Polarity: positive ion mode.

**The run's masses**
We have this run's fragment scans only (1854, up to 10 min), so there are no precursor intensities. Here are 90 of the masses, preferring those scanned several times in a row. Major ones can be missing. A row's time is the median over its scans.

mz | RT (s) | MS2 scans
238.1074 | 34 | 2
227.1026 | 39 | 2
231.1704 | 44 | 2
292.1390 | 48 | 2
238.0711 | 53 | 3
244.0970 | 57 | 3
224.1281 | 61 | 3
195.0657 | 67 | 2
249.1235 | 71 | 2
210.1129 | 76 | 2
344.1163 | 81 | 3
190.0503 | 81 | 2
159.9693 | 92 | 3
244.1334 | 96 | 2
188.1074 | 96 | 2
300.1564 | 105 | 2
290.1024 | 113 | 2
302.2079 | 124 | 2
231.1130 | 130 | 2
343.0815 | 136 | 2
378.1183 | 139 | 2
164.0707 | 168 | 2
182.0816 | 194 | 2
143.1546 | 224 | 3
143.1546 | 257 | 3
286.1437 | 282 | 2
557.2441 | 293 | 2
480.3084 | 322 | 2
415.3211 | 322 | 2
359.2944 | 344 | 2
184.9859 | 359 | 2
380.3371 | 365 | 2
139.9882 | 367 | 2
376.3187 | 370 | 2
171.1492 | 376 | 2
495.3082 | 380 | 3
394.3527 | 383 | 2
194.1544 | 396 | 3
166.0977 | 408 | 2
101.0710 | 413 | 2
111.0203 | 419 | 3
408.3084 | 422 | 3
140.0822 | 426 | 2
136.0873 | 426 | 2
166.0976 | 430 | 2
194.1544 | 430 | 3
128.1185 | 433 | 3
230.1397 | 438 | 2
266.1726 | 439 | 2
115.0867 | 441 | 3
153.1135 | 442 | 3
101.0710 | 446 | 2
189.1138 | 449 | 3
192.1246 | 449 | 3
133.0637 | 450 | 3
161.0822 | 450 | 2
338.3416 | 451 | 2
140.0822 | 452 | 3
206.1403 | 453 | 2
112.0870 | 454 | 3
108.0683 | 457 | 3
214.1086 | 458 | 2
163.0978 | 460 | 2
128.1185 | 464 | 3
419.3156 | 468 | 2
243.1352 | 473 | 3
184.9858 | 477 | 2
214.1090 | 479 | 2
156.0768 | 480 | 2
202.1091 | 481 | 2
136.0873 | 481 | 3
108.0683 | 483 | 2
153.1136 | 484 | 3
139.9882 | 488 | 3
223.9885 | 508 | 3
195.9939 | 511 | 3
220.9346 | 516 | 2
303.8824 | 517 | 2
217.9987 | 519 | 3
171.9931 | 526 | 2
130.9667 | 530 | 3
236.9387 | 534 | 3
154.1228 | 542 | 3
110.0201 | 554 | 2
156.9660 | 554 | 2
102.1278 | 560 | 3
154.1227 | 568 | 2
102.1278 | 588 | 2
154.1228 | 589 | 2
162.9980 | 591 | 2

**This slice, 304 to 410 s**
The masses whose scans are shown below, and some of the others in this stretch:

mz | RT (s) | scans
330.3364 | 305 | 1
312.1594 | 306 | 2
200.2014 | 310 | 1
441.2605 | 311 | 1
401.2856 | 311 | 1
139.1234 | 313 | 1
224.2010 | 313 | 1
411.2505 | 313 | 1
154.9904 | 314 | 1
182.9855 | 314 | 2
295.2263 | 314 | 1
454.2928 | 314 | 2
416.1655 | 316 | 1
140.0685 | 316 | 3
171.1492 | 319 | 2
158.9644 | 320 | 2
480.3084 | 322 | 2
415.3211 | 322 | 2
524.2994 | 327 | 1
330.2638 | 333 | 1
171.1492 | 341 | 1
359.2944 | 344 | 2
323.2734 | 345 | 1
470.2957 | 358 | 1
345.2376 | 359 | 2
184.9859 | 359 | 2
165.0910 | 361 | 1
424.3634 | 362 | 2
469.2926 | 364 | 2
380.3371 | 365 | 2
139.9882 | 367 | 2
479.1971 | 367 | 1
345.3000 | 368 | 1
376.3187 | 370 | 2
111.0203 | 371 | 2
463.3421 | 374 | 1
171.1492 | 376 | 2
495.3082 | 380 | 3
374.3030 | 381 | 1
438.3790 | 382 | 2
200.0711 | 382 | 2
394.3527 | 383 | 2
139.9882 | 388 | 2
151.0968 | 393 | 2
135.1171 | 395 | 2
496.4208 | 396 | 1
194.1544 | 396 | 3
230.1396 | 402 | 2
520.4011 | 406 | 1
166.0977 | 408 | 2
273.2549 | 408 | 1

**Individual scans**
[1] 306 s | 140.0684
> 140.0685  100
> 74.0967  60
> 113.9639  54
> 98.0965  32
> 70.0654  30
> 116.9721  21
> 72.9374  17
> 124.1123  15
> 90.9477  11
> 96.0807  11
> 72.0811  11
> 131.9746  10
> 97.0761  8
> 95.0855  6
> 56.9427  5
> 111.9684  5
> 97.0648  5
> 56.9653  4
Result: Best ion formula, uncertain: C5H11NNaO2+. The call may need more than this one scan.

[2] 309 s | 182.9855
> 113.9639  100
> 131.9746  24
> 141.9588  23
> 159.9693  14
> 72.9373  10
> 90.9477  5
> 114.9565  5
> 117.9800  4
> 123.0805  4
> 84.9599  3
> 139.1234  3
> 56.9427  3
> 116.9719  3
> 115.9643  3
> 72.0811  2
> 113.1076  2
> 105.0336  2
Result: Reads as inorganic or metal-containing ion.

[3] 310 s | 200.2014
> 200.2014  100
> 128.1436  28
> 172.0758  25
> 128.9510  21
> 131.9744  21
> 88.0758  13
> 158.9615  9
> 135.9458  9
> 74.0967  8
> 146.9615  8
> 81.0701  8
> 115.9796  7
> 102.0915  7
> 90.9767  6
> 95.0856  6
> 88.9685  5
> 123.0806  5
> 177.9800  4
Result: Assigned product ions: 128.1436 C8H18N+, 88.0758 C4H10NO+. Best ion formula, uncertain: C12H26NO+.

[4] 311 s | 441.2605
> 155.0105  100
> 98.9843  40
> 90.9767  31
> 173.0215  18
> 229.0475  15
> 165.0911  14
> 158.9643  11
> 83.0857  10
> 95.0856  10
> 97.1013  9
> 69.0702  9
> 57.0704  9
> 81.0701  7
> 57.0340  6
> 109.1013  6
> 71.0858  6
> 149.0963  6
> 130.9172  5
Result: Fragments: 155.0105 C3H8O5P+, 98.9843 H4O4P+. A weak lead: LPG O-14:1, C20H41O8P, [M+H]+.

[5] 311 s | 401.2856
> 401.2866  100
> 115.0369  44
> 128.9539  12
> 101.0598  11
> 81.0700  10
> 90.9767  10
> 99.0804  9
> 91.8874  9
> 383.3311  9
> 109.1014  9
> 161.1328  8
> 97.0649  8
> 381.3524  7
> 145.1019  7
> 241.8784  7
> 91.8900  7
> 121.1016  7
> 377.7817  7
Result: Likely formula C20H42O6 ([M+Na]+, ion C20H42NaO6+). This scan alone may not settle the call.

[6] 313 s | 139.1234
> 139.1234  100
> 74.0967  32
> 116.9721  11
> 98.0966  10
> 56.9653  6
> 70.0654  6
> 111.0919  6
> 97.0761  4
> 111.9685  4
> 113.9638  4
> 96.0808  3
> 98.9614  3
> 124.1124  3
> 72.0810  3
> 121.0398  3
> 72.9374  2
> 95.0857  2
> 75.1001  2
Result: Best ion formula, uncertain: C8H15N2+. The call may need more than this one scan.

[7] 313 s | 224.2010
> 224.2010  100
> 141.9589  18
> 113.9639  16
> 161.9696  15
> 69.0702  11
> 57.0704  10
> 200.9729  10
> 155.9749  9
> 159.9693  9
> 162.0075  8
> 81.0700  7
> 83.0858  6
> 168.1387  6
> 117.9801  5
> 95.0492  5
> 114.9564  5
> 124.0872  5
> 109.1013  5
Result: Assigned ions: 168.1387 C10H18NO+, 95.0492 C6H7O+, 83.0858 C6H11+, 81.0700 C6H9+, 69.0702 C5H9+, 57.0704 C4H9+. Ion formula C14H26NO+; adduct and structure open.

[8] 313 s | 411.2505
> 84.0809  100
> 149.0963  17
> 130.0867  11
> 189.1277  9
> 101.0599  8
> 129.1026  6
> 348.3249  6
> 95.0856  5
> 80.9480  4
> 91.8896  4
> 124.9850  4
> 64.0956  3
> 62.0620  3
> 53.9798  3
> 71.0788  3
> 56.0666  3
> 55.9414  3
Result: Formula candidates: C22H31N6O2+ 0.46. By mass alone: 149.0963 C10H13O+, 130.0867 C6H12NO2+, 129.1026 C6H13N2O+, 101.0599 C5H9O2+, 84.0809 C5H10N+.

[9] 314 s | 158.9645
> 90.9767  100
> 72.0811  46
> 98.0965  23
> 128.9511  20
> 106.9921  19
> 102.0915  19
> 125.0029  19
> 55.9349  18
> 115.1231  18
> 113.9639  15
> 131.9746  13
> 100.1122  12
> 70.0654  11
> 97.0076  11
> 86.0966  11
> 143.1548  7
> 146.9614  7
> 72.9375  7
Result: Reads as salt cluster ion. This scan alone may not settle the call.

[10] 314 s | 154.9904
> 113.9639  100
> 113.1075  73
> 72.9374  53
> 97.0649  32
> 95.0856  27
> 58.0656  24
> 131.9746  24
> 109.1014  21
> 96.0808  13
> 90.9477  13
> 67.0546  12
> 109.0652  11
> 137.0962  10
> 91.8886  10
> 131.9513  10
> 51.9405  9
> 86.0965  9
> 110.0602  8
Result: Reads as iron adduct ion (FeC4H7N2O+). This scan alone may not settle the call.

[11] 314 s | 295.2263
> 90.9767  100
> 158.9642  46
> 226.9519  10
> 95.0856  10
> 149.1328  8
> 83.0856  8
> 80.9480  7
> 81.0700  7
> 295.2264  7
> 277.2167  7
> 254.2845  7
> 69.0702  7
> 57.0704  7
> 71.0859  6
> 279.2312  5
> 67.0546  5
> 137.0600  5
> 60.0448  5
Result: Likely formula C18H30O3 ([M+H]+, ion C18H31O3+). Some main peaks are unassigned, so the spectrum may be mixed.

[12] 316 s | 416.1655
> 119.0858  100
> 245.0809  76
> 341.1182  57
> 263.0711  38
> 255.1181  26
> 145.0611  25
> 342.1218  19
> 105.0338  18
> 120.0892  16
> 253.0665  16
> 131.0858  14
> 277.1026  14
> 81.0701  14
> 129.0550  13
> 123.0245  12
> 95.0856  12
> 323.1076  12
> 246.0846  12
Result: Best ion formula, uncertain: C26H23FNO3+. This scan alone may not settle the call.

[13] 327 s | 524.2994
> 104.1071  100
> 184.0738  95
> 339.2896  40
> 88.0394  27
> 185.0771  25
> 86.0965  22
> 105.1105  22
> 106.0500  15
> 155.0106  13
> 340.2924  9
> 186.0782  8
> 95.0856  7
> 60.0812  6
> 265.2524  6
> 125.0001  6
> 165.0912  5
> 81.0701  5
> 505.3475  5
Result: Probably LPS 18:1, C24H46NO9P, as [M+H]+.

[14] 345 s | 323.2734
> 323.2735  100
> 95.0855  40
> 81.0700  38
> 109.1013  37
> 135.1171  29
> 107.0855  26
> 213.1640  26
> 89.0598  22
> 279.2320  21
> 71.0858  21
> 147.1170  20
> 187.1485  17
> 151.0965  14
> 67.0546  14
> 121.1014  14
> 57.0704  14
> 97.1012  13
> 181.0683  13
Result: Assigned product ions: 95.0855 C7H11+, 81.0700 C6H9+. Best ion formula, uncertain: C24H35+.

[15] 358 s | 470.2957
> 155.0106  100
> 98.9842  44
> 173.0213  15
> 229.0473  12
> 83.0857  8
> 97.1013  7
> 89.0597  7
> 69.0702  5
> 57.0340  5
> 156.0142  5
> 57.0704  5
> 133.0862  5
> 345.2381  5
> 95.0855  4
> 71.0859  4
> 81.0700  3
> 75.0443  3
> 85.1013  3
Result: Probably LPG O-16:1, C22H45O8P, as [M+H]+. What was isolated is the M+1 isotope of that ion.

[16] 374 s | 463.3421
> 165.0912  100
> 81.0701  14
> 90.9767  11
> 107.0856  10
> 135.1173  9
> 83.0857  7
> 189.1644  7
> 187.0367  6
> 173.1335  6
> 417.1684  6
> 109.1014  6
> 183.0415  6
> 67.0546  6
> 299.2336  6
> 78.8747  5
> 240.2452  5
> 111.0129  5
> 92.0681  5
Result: Assigned ions: 165.0912 C10H13O2+, 107.0856 C8H11+, 81.0701 C6H9+. Best ion formula, uncertain: C28H47O5+.

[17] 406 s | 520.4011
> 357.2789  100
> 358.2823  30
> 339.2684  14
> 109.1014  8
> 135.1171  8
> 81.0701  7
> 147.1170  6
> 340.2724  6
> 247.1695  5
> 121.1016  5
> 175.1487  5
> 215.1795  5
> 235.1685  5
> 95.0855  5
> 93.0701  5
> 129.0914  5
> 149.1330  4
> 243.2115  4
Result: Best ion formula, uncertain: C31H54NO5+.
Possible structures for C31H50O5 [M+NH4]+ (probability):
- CC(CCC(=O)O)C1CCC2C3CCC4CC(OC(=O)C5CCCCC5)CCC4(C)C3CC(O)C12C (in silico), p=7%
- CC(CCC(=O)O)C1CCC2C3C(O)CC4CC(OC(=O)C5CCCCC5)CCC4(C)C3CCC12C (in silico), p=5%
- none of these, p=88%

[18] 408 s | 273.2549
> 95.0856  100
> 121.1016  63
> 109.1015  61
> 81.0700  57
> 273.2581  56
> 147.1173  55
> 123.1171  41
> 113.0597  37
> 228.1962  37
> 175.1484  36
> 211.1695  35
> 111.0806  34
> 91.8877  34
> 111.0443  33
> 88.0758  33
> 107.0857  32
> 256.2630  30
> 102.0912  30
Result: Losses from the precursor: C2H7N to 228.1962. By mass alone: 123.1171 C9H15+, 109.1015 C8H13+, 95.0856 C7H11+, 88.0758 C4H10NO+, 81.0700 C6H9+.

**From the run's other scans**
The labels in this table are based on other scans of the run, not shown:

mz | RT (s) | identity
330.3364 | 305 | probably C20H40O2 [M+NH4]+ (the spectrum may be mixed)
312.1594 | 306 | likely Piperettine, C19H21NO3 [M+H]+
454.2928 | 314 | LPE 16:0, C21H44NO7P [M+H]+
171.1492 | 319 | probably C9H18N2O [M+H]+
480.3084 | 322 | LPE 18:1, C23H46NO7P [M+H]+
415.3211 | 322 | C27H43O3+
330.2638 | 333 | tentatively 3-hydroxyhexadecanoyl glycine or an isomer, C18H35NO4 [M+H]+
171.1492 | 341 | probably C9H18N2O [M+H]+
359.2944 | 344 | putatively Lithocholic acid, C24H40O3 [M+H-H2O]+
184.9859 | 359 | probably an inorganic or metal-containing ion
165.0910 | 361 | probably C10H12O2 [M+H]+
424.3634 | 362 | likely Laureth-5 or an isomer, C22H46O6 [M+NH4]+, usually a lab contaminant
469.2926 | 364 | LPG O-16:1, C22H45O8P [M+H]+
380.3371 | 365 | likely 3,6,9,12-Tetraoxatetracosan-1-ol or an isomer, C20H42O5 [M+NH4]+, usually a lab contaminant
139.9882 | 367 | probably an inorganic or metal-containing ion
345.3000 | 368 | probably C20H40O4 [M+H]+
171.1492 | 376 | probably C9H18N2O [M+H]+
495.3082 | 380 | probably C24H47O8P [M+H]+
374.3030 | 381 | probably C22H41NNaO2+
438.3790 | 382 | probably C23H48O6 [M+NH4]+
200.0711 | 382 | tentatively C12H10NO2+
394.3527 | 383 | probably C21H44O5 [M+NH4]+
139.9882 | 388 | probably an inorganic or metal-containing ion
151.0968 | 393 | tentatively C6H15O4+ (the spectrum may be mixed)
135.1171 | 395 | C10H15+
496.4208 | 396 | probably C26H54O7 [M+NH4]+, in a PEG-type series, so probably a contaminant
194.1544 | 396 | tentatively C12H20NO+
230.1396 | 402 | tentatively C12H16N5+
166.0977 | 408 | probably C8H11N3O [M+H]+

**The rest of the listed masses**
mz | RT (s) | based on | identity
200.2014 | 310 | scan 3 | tentatively C12H26NO+
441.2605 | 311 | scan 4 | tentatively LPG O-14:1, C20H41O8P [M+H]+
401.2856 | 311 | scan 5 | probably C20H42O6 [M+Na]+
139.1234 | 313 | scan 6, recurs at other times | tentatively C8H15N2+ (perhaps background, or a peak's tail)
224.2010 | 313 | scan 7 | probably C14H26NO+
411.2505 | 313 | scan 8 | unknown
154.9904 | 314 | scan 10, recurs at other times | probably an iron adduct ion (perhaps background, or a peak's tail)
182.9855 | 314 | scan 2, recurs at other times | probably an inorganic or metal-containing ion (perhaps background, or a peak's tail)
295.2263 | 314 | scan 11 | probably C18H30O3 [M+H]+ (the spectrum may be mixed)
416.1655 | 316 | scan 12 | tentatively C26H23FNO3+
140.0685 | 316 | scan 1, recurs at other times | tentatively C5H11NNaO2+ (perhaps background, or a peak's tail)
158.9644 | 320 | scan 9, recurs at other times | probably a salt cluster ion (perhaps background, or a peak's tail)
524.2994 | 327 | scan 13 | likely LPS 18:1, C24H46NO9P [M+H]+
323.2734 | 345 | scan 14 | tentatively C24H35+
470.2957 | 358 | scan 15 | perhaps an isotope peak of C22H46O8P+
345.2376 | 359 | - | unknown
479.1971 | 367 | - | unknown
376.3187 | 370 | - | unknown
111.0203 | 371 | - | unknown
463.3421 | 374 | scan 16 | tentatively C28H47O5+
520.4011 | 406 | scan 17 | tentatively C31H54NO5+
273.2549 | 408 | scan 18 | unknown